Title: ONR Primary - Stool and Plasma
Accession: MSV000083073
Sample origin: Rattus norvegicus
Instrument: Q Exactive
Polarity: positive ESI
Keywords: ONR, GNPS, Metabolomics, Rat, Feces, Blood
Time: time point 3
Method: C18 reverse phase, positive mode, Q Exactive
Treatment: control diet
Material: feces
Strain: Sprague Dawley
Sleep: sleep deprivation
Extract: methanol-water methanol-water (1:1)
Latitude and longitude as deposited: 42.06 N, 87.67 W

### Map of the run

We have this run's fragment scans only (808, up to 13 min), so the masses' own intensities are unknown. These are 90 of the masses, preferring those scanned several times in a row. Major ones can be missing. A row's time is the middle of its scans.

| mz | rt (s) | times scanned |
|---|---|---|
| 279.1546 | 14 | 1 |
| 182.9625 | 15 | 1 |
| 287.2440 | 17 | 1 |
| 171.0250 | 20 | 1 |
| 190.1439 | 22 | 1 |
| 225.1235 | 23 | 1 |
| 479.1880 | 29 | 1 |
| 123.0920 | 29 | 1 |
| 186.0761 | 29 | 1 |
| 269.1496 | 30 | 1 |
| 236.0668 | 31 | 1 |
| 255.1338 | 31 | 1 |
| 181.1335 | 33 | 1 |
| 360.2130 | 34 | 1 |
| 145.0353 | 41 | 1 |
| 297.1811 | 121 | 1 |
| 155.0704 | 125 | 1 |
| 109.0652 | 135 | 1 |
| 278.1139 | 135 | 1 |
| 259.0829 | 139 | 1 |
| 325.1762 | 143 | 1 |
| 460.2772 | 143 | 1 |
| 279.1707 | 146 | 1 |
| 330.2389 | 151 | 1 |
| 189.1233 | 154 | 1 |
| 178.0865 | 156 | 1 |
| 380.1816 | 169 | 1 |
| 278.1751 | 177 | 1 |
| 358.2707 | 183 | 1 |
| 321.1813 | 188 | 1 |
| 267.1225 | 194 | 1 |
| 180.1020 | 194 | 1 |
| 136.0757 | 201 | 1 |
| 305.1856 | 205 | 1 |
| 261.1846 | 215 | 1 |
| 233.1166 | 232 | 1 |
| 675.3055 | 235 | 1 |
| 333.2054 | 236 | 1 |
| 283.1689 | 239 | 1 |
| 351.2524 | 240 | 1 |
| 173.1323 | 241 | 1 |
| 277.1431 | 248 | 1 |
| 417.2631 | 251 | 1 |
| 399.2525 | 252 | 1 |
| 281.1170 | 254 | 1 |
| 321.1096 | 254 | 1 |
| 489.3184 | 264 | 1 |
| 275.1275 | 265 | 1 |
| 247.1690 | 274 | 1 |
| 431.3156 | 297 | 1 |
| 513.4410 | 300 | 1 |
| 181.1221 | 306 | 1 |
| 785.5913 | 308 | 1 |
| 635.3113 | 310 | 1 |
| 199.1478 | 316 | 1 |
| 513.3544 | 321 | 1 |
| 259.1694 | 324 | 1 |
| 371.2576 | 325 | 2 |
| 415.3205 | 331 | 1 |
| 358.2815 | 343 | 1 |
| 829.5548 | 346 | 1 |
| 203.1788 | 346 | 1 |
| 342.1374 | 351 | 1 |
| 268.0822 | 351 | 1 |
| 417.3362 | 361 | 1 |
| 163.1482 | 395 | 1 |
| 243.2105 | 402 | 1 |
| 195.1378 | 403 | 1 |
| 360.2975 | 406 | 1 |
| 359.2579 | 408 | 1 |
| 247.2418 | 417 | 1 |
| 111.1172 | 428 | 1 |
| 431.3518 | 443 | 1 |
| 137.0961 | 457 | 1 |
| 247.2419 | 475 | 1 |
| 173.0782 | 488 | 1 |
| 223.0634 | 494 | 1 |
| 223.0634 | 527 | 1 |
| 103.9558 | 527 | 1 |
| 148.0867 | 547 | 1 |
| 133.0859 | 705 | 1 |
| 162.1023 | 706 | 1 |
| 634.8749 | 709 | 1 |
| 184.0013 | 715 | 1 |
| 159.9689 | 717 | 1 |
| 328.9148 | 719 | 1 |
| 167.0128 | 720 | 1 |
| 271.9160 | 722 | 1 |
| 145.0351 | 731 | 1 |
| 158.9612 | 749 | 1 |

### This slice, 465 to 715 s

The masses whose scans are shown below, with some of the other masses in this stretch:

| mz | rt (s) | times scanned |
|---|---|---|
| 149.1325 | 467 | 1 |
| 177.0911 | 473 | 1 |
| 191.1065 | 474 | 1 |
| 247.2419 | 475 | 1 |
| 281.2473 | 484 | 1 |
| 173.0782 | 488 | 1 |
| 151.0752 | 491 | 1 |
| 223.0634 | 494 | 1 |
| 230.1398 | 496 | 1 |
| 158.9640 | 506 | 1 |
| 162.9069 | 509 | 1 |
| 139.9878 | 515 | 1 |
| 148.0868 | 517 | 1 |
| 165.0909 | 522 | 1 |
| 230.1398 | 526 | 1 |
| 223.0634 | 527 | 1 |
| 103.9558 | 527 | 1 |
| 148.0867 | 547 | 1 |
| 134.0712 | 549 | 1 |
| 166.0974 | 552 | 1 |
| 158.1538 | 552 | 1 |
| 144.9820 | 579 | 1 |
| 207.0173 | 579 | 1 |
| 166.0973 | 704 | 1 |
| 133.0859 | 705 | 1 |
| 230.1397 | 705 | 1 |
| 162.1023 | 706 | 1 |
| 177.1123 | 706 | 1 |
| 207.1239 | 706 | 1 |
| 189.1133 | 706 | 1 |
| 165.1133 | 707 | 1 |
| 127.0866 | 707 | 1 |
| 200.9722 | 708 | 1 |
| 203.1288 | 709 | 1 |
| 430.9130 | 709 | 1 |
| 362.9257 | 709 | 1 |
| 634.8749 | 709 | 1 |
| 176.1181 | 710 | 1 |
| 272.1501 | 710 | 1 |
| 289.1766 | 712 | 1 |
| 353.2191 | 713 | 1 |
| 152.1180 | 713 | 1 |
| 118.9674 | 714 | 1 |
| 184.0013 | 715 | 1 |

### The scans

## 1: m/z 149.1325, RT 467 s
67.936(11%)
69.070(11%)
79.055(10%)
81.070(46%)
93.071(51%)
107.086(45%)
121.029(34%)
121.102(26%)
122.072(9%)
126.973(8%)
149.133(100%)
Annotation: The ion is C11H17+.
Annotated peaks:
- m/z 69.070 C5H9+
- m/z 79.055 C6H7+
- m/z 81.070 C6H9+
- m/z 93.071 C7H9+
- m/z 107.086 C8H11+
- m/z 121.102 C9H13+
- m/z 149.133 C11H17+ (precursor)

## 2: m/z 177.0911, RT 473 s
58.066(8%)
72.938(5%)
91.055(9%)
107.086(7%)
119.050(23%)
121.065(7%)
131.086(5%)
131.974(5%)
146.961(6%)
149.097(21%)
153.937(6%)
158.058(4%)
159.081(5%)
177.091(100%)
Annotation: The ion is C11H13O2+.
Annotated peaks:
- m/z 91.055 C7H7+
- m/z 107.086 C8H11+
- m/z 119.050 C8H7O+
- m/z 121.065 C8H9O+
- m/z 131.086 C10H11+
- m/z 149.097 C10H13O+
- m/z 159.081 C11H11O+
- m/z 177.091 C11H13O2+ (precursor)

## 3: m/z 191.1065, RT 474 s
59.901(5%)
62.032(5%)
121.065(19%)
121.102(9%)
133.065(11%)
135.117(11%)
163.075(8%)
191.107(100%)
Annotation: The ion is C12H15O2+.
Annotated peaks:
- m/z 121.065 C8H9O+
- m/z 121.102 C9H13+
- m/z 133.065 C9H9O+
- m/z 135.117 C10H15+
- m/z 163.075 C10H11O2+
- m/z 191.107 C12H15O2+ (precursor)

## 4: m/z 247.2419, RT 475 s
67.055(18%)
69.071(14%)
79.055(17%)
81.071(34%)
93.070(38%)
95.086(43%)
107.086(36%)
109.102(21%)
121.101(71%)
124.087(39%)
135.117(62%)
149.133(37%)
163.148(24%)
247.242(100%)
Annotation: The ion is C18H31+.
Annotated peaks:
- m/z 67.055 C5H7+
- m/z 69.071 C5H9+
- m/z 79.055 C6H7+
- m/z 81.071 C6H9+
- m/z 93.070 C7H9+
- m/z 95.086 C7H11+
- m/z 107.086 C8H11+
- m/z 109.102 C8H13+
- m/z 121.101 C9H13+
- m/z 135.117 C10H15+
- m/z 149.133 C11H17+
- m/z 163.148 C12H19+
- m/z 247.242 C18H31+ (precursor)

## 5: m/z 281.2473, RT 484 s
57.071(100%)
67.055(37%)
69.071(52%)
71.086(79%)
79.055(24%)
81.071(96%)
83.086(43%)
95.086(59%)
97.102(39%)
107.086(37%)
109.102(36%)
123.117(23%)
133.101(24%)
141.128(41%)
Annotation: The ion is C18H33O2+.
Annotated peaks:
- m/z 57.071 C4H9+
- m/z 67.055 C5H7+
- m/z 69.071 C5H9+
- m/z 71.086 C5H11+
- m/z 79.055 C6H7+
- m/z 81.071 C6H9+
- m/z 83.086 C6H11+
- m/z 95.086 C7H11+
- m/z 97.102 C7H13+
- m/z 107.086 C8H11+
- m/z 109.102 C8H13+
- m/z 123.117 C9H15+
- m/z 133.101 C10H13+
- m/z 141.128 C9H17O+

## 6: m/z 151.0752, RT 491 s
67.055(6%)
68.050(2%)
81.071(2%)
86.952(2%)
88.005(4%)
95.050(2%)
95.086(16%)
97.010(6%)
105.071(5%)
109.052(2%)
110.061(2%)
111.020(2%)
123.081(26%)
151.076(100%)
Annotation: The ion is C9H11O2+.
Annotated peaks:
- m/z 67.055 C5H7+
- m/z 81.071 C6H9+
- m/z 95.050 C6H7O+
- m/z 95.086 C7H11+
- m/z 105.071 C8H9+
- m/z 123.081 C8H11O+
- m/z 151.076 C9H11O2+ (precursor)
Structure candidates for C9H10O2 [M+H]+, most likely first:
- 2-Ethyl-4-(2-furanyl)-2-propenal, CCC(C=O)=Cc1ccco1: 12%
- 2-methyl-3-(3-methylfuran-2-yl)prop-2-enal, CC(C=O)=Cc1occc1C: 6%
- not listed: 82%

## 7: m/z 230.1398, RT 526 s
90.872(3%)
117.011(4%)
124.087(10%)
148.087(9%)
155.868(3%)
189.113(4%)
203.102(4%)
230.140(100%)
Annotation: The ion is C12H16N5+.
Annotated peaks:
- m/z 124.087 C6H10N3+
- m/z 148.087 C8H10N3+
- m/z 189.113 C10H13N4+
- m/z 230.140 C12H16N5+ (precursor)

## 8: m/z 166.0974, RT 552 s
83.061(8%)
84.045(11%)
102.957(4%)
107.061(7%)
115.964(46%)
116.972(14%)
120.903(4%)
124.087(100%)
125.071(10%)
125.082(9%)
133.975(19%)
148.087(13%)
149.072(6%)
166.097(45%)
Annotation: Ion C8H12N3O+, likely [M+H]+ of C8H11N3O; structure open.
Annotated peaks:
- m/z 83.061 C4H7N2+
- m/z 84.045 C4H6NO+
- m/z 107.061 C6H7N2+
- m/z 124.087 C6H10N3+
- m/z 125.071 C6H9N2O+
- m/z 148.087 C8H10N3+
- m/z 149.072 C8H9N2O+
- m/z 166.097 C8H12N3O+ (precursor)

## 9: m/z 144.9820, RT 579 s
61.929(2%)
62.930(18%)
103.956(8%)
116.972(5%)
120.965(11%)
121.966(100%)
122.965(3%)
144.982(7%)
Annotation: Likely inorganic or metal-containing ion.

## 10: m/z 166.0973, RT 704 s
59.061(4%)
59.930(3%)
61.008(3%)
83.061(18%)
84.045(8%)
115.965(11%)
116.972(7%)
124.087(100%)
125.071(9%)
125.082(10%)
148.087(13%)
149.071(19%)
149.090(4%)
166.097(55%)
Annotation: The ion is C8H12N3O+.
Annotated peaks:
- m/z 83.061 C4H7N2+
- m/z 84.045 C4H6NO+
- m/z 124.087 C6H10N3+
- m/z 125.071 C6H9N2O+
- m/z 148.087 C8H10N3+
- m/z 149.071 C8H9N2O+
- m/z 166.097 C8H12N3O+ (precursor)

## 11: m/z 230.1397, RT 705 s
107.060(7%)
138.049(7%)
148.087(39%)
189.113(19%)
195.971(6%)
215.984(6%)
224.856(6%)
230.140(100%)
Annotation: The ion is C12H16N5+.
Annotated peaks:
- m/z 107.060 C6H7N2+
- m/z 148.087 C8H10N3+
- m/z 189.113 C10H13N4+
- m/z 230.140 C12H16N5+ (precursor)

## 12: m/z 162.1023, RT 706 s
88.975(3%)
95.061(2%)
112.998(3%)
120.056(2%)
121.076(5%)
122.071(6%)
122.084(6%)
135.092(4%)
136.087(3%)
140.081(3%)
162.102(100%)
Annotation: The ion is C9H12N3+.
Annotated peaks:
- m/z 95.061 C5H7N2+
- m/z 120.056 C6H6N3+
- m/z 121.076 C7H9N2+
- m/z 122.071 C6H8N3+
- m/z 122.084 C7H10N2+•
- m/z 135.092 C8H11N2+
- m/z 136.087 C7H10N3+
- m/z 162.102 C9H12N3+ (precursor)

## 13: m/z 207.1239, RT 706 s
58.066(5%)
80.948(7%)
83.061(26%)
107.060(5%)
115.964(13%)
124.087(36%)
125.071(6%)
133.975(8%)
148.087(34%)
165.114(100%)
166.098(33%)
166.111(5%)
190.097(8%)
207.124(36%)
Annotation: The ion is C10H15N4O+.
Annotated peaks:
- m/z 58.066 C3H8N+
- m/z 83.061 C4H7N2+
- m/z 107.060 C6H7N2+
- m/z 124.087 C6H10N3+
- m/z 125.071 C6H9N2O+
- m/z 148.087 C8H10N3+
- m/z 165.114 C8H13N4+
- m/z 166.098 C8H12N3O+
- m/z 207.124 C10H15N4O+ (precursor)

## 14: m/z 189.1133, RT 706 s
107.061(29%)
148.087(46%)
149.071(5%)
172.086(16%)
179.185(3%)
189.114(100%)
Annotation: The ion is C10H13N4+. Possibly formed in the source.
Annotated peaks:
- m/z 107.061 C6H7N2+
- m/z 148.087 C8H10N3+
- m/z 189.114 C10H13N4+ (precursor)

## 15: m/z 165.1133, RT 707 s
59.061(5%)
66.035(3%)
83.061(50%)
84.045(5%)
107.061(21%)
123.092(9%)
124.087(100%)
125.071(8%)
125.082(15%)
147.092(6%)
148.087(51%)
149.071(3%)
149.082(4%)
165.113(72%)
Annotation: The ion is C8H13N4+.
Annotated peaks:
- m/z 59.061 C2H7N2+
- m/z 83.061 C4H7N2+
- m/z 107.061 C6H7N2+
- m/z 123.092 C7H11N2+
- m/z 124.087 C6H10N3+
- m/z 125.082 C5H9N4+
- m/z 148.087 C8H10N3+
- m/z 165.113 C8H13N4+ (precursor)

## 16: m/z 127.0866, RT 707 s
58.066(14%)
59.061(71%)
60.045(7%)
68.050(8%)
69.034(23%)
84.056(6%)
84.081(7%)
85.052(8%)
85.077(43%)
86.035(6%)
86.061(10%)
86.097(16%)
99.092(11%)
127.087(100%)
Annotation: Ion C6H11N2O+, likely [M+H]+ of C6H10N2O; structure open.
Annotated peaks:
- m/z 58.066 C3H8N+
- m/z 59.061 C2H7N2+
- m/z 60.045 C2H6NO+
- m/z 68.050 C4H6N+
- m/z 69.034 C4H5O+
- m/z 84.081 C5H10N+
- m/z 85.077 C4H9N2+
- m/z 86.061 C4H8NO+
- m/z 99.092 C5H11N2+
- m/z 127.087 C6H11N2O+ (precursor)
Structure candidates for C6H10N2O [M+H]+, most likely first:
- 2,4-dimethyl-4,5-dihydro-1H-pyrimidin-6-one, CC1=NC(C)CC(=O)N1: 45%
- 2-methyl-1,4,5,6-tetrahydro-1,3-diazepin-7-one, CC1=NCCCC(=O)N1: 6%
- not listed: 49%

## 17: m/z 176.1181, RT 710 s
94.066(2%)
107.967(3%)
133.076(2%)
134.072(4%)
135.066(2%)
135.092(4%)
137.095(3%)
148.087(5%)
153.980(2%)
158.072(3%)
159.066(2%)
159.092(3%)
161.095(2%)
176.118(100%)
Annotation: The ion is C10H14N3+.
Annotated peaks:
- m/z 94.066 C6H8N+
- m/z 133.076 C8H9N2+
- m/z 134.072 C7H8N3+
- m/z 135.092 C8H11N2+
- m/z 137.095 C7H11N3+•
- m/z 148.087 C8H10N3+
- m/z 159.092 C10H11N2+
- m/z 161.095 C9H11N3+•
- m/z 176.118 C10H14N3+ (precursor)

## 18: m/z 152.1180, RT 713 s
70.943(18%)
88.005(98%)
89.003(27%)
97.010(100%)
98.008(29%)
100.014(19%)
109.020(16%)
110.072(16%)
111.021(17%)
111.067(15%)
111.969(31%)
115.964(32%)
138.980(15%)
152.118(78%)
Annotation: Best ion formula, uncertain: C8H14N3+. A better scan would help confirm this. Some main peaks are unassigned, so the spectrum may be mixed.

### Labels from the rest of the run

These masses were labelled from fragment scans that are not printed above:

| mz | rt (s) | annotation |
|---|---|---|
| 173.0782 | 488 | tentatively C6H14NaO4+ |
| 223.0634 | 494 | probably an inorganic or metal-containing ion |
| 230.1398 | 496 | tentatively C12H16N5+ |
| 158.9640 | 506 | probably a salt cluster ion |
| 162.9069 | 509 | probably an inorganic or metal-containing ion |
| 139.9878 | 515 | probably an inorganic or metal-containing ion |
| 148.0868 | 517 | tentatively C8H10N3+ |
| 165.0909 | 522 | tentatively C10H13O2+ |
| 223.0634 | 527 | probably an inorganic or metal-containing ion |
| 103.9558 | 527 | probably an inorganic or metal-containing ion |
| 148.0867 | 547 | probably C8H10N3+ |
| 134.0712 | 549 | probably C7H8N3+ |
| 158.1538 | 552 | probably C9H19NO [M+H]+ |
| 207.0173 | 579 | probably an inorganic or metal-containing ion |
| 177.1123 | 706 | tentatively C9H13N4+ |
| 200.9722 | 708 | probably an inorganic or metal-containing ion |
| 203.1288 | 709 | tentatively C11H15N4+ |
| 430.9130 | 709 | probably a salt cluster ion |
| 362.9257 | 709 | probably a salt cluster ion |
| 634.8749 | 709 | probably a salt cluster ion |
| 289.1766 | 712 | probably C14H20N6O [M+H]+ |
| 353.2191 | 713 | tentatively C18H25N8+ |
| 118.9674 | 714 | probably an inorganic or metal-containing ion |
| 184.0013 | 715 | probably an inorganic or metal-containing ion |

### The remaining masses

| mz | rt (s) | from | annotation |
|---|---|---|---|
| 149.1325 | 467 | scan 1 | C11H17+ |
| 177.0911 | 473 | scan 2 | C11H13O2+ |
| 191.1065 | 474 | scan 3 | C12H15O2+ |
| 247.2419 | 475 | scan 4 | C18H31+ |
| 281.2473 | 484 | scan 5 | C18H33O2+ |
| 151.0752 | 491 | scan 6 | C9H11O2+ |
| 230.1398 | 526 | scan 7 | C12H16N5+ |
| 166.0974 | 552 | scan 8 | probably C8H11N3O [M+H]+ |
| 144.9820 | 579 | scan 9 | probably an inorganic or metal-containing ion |
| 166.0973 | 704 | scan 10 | C8H12N3O+ |
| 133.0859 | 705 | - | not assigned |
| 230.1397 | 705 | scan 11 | C12H16N5+ |
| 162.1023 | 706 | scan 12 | C9H12N3+ |
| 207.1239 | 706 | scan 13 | C10H15N4O+ |
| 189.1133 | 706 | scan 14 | C10H13N4+ |
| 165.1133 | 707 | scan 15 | C8H13N4+ |
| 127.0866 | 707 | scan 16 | probably C6H10N2O [M+H]+ |
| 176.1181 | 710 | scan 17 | C10H14N3+ |
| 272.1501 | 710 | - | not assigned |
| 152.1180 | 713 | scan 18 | tentatively C8H14N3+ (the spectrum may be mixed) |